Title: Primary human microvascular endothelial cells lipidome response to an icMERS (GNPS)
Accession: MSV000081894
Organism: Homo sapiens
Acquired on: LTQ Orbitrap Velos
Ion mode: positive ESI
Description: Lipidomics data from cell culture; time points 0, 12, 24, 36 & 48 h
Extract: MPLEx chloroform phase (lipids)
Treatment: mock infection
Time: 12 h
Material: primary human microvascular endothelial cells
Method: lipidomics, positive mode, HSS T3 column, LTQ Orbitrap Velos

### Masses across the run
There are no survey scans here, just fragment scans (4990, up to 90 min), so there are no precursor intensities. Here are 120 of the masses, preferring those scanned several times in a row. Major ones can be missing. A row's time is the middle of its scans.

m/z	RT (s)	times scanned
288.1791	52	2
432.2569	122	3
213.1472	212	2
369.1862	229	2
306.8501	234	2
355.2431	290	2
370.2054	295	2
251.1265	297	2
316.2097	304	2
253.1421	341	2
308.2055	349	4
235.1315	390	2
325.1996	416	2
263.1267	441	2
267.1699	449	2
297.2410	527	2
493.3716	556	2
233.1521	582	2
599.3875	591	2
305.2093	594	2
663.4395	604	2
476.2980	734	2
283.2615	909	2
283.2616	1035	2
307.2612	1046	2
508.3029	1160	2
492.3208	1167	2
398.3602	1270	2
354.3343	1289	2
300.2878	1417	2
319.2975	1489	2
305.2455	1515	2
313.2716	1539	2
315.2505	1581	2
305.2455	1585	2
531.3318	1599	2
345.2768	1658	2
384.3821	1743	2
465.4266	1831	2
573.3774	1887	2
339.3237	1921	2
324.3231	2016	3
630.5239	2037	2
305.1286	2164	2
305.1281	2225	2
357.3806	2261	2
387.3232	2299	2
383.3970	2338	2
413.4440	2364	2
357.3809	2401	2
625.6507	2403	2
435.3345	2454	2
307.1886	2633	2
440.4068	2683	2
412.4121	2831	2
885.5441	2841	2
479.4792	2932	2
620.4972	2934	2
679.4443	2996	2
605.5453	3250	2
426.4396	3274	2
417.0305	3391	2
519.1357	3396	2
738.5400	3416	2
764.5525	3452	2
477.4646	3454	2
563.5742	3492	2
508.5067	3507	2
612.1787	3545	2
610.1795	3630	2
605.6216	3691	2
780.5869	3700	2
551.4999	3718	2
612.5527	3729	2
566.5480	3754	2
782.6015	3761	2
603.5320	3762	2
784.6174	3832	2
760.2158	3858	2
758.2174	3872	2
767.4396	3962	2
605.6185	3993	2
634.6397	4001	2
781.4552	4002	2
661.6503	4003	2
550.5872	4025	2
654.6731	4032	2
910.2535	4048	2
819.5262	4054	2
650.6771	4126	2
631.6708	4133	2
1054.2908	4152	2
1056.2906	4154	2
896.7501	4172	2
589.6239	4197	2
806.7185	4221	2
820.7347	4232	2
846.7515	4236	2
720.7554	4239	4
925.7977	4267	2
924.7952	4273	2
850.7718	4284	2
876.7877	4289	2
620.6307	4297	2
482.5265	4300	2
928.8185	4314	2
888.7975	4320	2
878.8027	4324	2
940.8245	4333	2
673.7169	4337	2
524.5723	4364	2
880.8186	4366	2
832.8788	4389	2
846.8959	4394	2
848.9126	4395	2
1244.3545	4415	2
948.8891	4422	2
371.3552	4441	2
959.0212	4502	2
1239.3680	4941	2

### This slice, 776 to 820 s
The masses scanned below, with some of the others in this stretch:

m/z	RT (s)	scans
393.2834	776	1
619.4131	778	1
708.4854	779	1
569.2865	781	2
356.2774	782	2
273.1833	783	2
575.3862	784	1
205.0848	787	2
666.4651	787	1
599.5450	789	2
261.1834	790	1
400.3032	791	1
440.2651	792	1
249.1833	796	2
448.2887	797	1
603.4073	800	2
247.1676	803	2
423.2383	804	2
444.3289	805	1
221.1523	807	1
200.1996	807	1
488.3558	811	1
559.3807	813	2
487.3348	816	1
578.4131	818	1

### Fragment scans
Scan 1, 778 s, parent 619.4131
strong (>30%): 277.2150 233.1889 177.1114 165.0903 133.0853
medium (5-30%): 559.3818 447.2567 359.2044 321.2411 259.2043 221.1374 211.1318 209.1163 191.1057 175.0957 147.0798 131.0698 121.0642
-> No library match. Ranked ion formulas (unconfirmed): C31H59N2O10+ 0.48. By mass alone: 133.0853 C6H13O3+, 131.0698 C6H11O3+, 121.0642 C8H9O+. Often a marker: 133.0853 (polyethylene glycol unit); isomers are possible.

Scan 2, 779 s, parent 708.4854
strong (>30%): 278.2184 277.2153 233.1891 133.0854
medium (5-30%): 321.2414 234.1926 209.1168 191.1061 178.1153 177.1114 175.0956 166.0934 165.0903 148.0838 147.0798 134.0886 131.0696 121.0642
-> Tentatively CCCCCCCCc1ccc(OCCOCCOCCOCCOCCOCCOCCOCCOCCOCCOCCO)cc1 or a related isomer (C36H66O12, [M+NH4]+). (p = 0.51).
Candidates for C36H66O12 [M+NH4]+, with the chance of each: 0.21 CCCCCCCCc1ccc(OCCOCCOCCOCCOCCOCCOCCOCCOCCOCCOCCO)cc1; 0.19 Octoxynol-11, CC(C)(C)CC(C)(C)c1ccc(OCCOCCOCCOCCOCCOCCOCCOCCOCCOCCOCCO)cc1; 0.60 none of these
Annotated peaks: m/z 121.0642 C8H9O+; m/z 131.0696 C6H11O3+; m/z 133.0854 C6H13O3+; m/z 147.0798 C10H11O+; m/z 165.0903 C10H13O2+; m/z 175.0956 C8H15O4+; m/z 177.1114 C8H17O4+; m/z 191.1061 C12H15O2+; m/z 209.1168 C12H17O3+; m/z 233.1891 C16H25O+; m/z 277.2153 C18H29O2+; m/z 321.2414 C20H33O3+

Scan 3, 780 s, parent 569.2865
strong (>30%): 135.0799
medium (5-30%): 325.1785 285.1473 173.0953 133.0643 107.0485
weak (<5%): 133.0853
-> Tentatively CC(C)(c1ccc(O)cc1)c1ccc(OCC(O)COc2ccc(C(C)(C)c3ccc(OCC4CO4)cc3)cc2)cc1 or a related isomer (C36H40O6, [M+H]+). (p = 0.51).
Annotated peaks: m/z 107.0485 C7H7O+; m/z 133.0643 C9H9O+; m/z 135.0799 C9H11O+; m/z 173.0953 C12H13O+; m/z 285.1473 C18H21O3+; m/z 325.1785 C21H25O3+

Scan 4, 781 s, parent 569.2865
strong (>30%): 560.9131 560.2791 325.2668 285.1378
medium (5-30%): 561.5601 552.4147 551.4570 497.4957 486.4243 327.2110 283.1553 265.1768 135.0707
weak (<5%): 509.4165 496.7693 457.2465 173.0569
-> Ion formula probably C36H41O6+. A better scan would help confirm this. Some main peaks are unassigned, so the spectrum may be mixed.

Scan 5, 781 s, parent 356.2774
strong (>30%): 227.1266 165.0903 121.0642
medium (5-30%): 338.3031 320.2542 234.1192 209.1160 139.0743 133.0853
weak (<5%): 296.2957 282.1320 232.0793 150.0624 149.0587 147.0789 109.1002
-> Tentatively CC(C)(C)CC(C)(C)c1ccc(OCCOCCOCCO)cc1 (C20H34O4, [M+NH4]+). (p = 0.51).
Candidates for C20H34O4 [M+NH4]+, with the chance of each: 0.51 CC(C)(C)CC(C)(C)c1ccc(OCCOCCOCCO)cc1; 0.06 CCCCCC(C)(C)c1ccc(OCCOCCOCCO)cc1; 0.43 none of these
Annotated peaks: m/z 121.0642 C8H9O+; m/z 139.0743 C8H11O2+; m/z 165.0903 C10H13O2+; m/z 227.1266 C12H19O4+

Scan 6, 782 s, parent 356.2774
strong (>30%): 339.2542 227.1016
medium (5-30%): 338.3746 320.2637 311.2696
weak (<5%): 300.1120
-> Ion formula probably C20H38NO4+. Some main peaks are unassigned, so the spectrum may be mixed.

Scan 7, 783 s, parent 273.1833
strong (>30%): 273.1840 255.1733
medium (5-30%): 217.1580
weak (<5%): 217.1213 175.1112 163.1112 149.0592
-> Ion formula C18H25O2+; adduct and structure open. (p = 1.00).
Annotated peaks: m/z 149.0592 C9H9O2+; m/z 163.1112 C11H15O+; m/z 217.1580 C15H21O+ (C3H4O lost); m/z 255.1733 C18H23O+ (H2O lost); m/z 273.1840 C18H25O2+ (precursor)

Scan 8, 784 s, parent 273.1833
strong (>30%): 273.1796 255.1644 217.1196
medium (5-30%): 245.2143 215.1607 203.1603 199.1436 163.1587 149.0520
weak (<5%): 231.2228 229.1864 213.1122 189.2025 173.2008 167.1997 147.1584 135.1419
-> Ion formula C18H25O2+; adduct and structure open. A better scan would help confirm this. Some main peaks are unassigned, so the spectrum may be mixed.

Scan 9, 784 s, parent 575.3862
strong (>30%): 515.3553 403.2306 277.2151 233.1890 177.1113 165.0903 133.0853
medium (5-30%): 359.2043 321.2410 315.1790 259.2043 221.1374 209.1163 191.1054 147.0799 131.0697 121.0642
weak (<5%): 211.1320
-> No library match. No formula scored well. By mass alone: 133.0853 C6H13O3+, 131.0697 C6H11O3+, 121.0642 C8H9O+. Often a marker: 133.0853 (polyethylene glycol unit); isomers are possible.

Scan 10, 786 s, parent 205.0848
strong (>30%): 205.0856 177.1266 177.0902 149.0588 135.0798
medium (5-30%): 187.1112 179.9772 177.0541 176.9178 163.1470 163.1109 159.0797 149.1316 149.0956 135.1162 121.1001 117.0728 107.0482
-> Ion formula probably C12H13O3+. (p = 0.71).
Annotated peaks: m/z 107.0482 C7H7O+ (C5H6O2 lost); m/z 121.1001 C9H13+ (C3O3 lost); m/z 135.0798 C9H11O+ (C3H2O2 lost); m/z 149.0588 C9H9O2+ (C3H4O lost); m/z 149.0956 C10H13O+ (C2O2 lost); m/z 159.0797 C11H11O+ (CH2O2 lost); m/z 177.0541 C10H9O3+ (C2H4 lost); m/z 177.0902 C11H13O2+ (CO lost); m/z 205.0856 C12H13O3+ (precursor)

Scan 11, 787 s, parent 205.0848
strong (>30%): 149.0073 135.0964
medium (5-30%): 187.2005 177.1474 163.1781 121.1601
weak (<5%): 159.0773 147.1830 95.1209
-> Ion formula probably C12H13O3+. A better scan would help confirm this. Some main peaks are unassigned, so the spectrum may be mixed.

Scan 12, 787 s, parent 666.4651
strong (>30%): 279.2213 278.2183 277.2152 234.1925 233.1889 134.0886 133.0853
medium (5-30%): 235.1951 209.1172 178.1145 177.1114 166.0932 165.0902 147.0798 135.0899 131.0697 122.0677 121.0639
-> Ion formula probably C34H66NO11+. The selected precursor is its M+2 isotope peak. (p = 0.73)

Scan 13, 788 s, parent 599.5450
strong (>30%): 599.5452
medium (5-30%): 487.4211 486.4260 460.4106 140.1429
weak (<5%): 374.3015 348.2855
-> C35H67N8+; most likely C35H66N8 as [M+H]+. No structure assigned. (p = 0.88).
Candidates for C35H66N8 [M+H]+, with the chance of each: 0.25 CC(C)(C)CC(C)(C)Nc1nc2nc(n1)N(C1CC(C)(C)NC(C)(C)C1)CCCCCCN2C1CC(C)(C)NC(C)(C)C1; 0.06 Cc1nc(NC2CCCCC2)nc(N(CCCCCCN(C)C2CC(C)(C)NC(C)(C)C2)C2CC(C)(C)NC(C)(C)C2)n1; 0.69 none of these
Annotated peaks: m/z 140.1429 C9H18N+; m/z 348.2855 C18H34N7+; m/z 460.4106 C26H50N7+; m/z 486.4260 C28H52N7+; m/z 487.4211 C27H51N8+; m/z 599.5452 C35H67N8+ (precursor)

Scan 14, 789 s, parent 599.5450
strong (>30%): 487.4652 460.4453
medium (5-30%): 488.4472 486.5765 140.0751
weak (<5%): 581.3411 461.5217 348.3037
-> Ion formula C35H67N8+; adduct and structure open. A better scan would help confirm this.

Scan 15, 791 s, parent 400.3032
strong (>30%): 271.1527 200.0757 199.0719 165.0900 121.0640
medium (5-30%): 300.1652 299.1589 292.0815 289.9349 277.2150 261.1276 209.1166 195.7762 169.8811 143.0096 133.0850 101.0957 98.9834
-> [M+NH4]+ of C22H38O5, probably Triton X-45(n=4), CC(C)(C)CC(C)(C)c1ccc(OCCOCCOCCOCCO)cc1. (p = 0.71). Likely class: Benzene and substituted derivatives.
Candidates for C22H38O5 [M+NH4]+, with the chance of each: 0.71 Triton X-45(n=4), CC(C)(C)CC(C)(C)c1ccc(OCCOCCOCCOCCO)cc1; 0.29 none of these
Annotated peaks: m/z 101.0957 C6H13O+; m/z 121.0640 C8H9O+; m/z 165.0900 C10H13O2+; m/z 209.1166 C12H17O3+; m/z 271.1527 C14H23O5+

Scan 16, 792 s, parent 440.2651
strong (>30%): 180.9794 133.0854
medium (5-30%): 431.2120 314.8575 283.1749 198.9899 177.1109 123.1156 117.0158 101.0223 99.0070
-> Tentatively Docusate, CCCCC(CC)COC(=O)CC(C(=O)OCC(CC)CCCC)S(=O)(=O)O (C20H38O7S, [M+NH4]+). (p = 0.64).
Candidates for C20H38O7S [M+NH4]+, with the chance of each: 0.64 Docusate, CCCCC(CC)COC(=O)CC(C(=O)OCC(CC)CCCC)S(=O)(=O)O; 0.07 1,4-dioctoxy-1,4-dioxobutane-2-sulfonic acid, CCCCCCCCOC(=O)CC(C(=O)OCCCCCCCC)S(=O)(=O)O; 0.04 1,4-di(octan-3-yloxy)-1,4-dioxobutane-2-sulfonic acid, CCCCCC(CC)OC(=O)CC(C(=O)OC(CC)CCCCC)S(=O)(=O)O; 0.04 4-hexadecoxy-4-oxo-3-sulfobutanoic acid, CCCCCCCCCCCCCCCCOC(=O)C(CC(=O)O)S(=O)(=O)O; 0.03 1,4-di(octan-4-yloxy)-1,4-dioxobutane-2-sulfonic acid, CCCCC(CCC)OC(=O)CC(C(=O)OC(CCC)CCCC)S(=O)(=O)O; 0.18 none of these
Annotated peaks: m/z 99.0070 C4H3O3+; m/z 101.0223 C4H5O3+; m/z 123.1156 C9H15+; m/z 133.0854 C6H13O3+; m/z 177.1109 C8H17O4+; m/z 180.9794 C4H5O6S+; m/z 198.9899 C4H7O7S+; m/z 283.1749 C12H27O7+

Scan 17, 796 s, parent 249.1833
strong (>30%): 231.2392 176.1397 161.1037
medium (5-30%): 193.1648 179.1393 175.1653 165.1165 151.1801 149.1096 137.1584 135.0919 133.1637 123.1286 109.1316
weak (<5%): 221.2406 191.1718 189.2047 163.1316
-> Ion formula C16H25O2+; adduct and structure open. A better scan would help confirm this. Some main peaks are unassigned, so the spectrum may be mixed.

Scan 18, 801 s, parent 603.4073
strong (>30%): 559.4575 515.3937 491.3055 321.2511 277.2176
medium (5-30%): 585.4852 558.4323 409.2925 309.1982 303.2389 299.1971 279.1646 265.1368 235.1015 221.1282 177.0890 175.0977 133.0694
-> Ion formula probably C32H59O10+. A better scan would help confirm this. Some main peaks are unassigned, so the spectrum may be mixed.

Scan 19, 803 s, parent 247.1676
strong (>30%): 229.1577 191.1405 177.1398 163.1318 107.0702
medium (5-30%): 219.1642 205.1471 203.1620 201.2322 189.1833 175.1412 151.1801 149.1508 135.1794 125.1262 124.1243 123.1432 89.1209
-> Ion formula probably C16H23O2+. Some main peaks are unassigned, so the spectrum may be mixed.

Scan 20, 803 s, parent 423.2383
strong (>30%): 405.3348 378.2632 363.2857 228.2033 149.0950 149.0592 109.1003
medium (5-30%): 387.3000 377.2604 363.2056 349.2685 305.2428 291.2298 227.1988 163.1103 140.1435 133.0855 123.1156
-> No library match. No formula scored well. By mass alone: 133.0855 C6H13O3+, 123.1156 C9H15+, 109.1003 C8H13+. Often a marker: 133.0855 (polyethylene glycol unit); isomers are possible.

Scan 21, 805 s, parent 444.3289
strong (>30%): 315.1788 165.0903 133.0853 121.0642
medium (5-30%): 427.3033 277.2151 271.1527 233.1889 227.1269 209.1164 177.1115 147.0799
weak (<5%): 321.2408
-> [M+NH4]+ of C24H42O6, probably CC(C)(C)CC(C)(C)c1ccc(OCCOCCOCCOCCOCCO)cc1. (p = 0.71). Likely class: Benzene and substituted derivatives.
Candidates for C24H42O6 [M+NH4]+, with the chance of each: 0.71 CC(C)(C)CC(C)(C)c1ccc(OCCOCCOCCOCCOCCO)cc1; 0.04 CCCCCC(C)(C)c1ccc(OCCOCCOCCOCCOCCO)cc1; 0.25 none of these
Annotated peaks: m/z 121.0642 C8H9O+; m/z 147.0799 C10H11O+; m/z 165.0903 C10H13O2+; m/z 209.1164 C12H17O3+; m/z 227.1269 C12H19O4+; m/z 233.1889 C16H25O+; m/z 271.1527 C14H23O5+; m/z 315.1788 C16H27O6+; m/z 427.3033 C24H43O6+ (NH3 lost)

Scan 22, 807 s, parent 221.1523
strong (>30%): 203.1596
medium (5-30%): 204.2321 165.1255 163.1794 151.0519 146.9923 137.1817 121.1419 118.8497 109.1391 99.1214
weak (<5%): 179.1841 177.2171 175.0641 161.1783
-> Ion formula C14H21O2+; adduct and structure open. A better scan would help confirm this. Some main peaks are unassigned, so the spectrum may be mixed.

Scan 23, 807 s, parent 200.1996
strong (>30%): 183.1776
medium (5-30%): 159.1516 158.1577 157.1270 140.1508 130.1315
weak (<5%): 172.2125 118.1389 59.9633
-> Ion formula C12H26NO+; adduct and structure open.

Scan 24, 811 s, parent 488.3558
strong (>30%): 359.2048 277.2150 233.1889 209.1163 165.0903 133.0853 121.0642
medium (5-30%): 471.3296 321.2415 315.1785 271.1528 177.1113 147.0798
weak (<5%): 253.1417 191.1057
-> [M+NH4]+ of C26H46O7, probably CC(C)(C)CC(C)(C)c1ccc(OCCOCCOCCOCCOCCOCCO)cc1. (p = 0.73). Likely class: Benzene and substituted derivatives.
Candidates for C26H46O7 [M+NH4]+, with the chance of each: 0.73 CC(C)(C)CC(C)(C)c1ccc(OCCOCCOCCOCCOCCOCCO)cc1; 0.27 none of these
Annotated peaks: m/z 121.0642 C8H9O+; m/z 147.0798 C10H11O+; m/z 165.0903 C10H13O2+; m/z 191.1057 C12H15O2+; m/z 209.1163 C12H17O3+; m/z 233.1889 C16H25O+; m/z 271.1528 C14H23O5+; m/z 315.1785 C16H27O6+; m/z 359.2048 C18H31O7+; m/z 471.3296 C26H47O7+ (NH3 lost)

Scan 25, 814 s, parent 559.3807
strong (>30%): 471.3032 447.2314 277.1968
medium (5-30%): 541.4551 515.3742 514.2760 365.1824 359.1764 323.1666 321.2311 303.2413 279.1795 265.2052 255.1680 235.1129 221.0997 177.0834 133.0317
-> Ion formula C30H55O9+; adduct and structure open. A better scan would help confirm this. Some main peaks are unassigned, so the spectrum may be mixed.

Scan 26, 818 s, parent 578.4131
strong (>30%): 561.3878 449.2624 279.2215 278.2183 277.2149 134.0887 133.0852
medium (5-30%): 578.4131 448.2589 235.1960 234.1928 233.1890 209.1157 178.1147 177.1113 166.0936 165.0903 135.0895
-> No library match. Ranked ion formulas (unconfirmed): C32H56N3O6+ 0.74. Assuming C32H56N3O6+: fragments: 561.3878 C32H53N2O6+, 449.2624 C24H37N2O6+, 277.2149 C18H29O2+, 233.1890 C16H25O+, 209.1157 C12H17O3+, 165.0903 C10H13O2+. Neutral losses: NH3 to 561.3878.

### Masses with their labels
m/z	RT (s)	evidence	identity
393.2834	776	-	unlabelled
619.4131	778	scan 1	unlabelled
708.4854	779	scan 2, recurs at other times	tentatively CCCCCCCCc1ccc(OCCOCCOCCOCCOCCOCCOCCOCCOCCOCCOCCO)cc1 or an isomer, C36H66O12 [M+NH4]+, usually a lab contaminant (perhaps background, or a peak's tail)
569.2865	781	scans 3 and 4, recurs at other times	tentatively CC(C)(c1ccc(O)cc1)c1ccc(OCC(O)COc2ccc(C(C)(C)c3ccc(OCC4CO4)cc3)cc2)cc1 or an isomer, C36H40O6 [M+H]+, usually a lab contaminant (perhaps background, or a peak's tail)
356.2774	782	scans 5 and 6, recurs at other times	tentatively CC(C)(C)CC(C)(C)c1ccc(OCCOCCOCCO)cc1, C20H34O4 [M+NH4]+, usually a lab contaminant (perhaps background, or a peak's tail)
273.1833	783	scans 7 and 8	C18H25O2+
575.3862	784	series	probably an ethoxylated polymer, one of a series 44.026 Da apart in neutral mass
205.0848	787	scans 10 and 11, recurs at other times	tentatively C12H13O3+ (perhaps background, or a peak's tail)
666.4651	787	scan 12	perhaps an isotope peak of C34H66NO11+
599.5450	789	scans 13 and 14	probably C35H66N8 [M+H]+
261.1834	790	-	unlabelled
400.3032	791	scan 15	likely Triton X-45(n=4), C22H38O5 [M+NH4]+, usually a lab contaminant
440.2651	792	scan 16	tentatively Docusate, C20H38O7S [M+NH4]+, usually a lab contaminant
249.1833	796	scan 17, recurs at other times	probably C16H25O2+ (the spectrum may be mixed) (perhaps background, or a peak's tail)
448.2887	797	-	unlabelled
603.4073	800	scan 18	tentatively C32H59O10+ (the spectrum may be mixed)
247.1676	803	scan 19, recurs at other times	tentatively C16H23O2+ (the spectrum may be mixed) (perhaps background, or a peak's tail)
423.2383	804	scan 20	unlabelled
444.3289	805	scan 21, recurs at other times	likely CC(C)(C)CC(C)(C)c1ccc(OCCOCCOCCOCCOCCO)cc1, C24H42O6 [M+NH4]+, usually a lab contaminant (perhaps background, or a peak's tail)
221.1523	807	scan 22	probably C14H21O2+ (the spectrum may be mixed)
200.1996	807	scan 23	probably C12H26NO+
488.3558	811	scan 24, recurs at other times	likely CC(C)(C)CC(C)(C)c1ccc(OCCOCCOCCOCCOCCOCCO)cc1, C26H46O7 [M+NH4]+, usually a lab contaminant (perhaps background, or a peak's tail)
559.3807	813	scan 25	probably C30H55O9+ (the spectrum may be mixed)
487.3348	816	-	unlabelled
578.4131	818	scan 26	unlabelled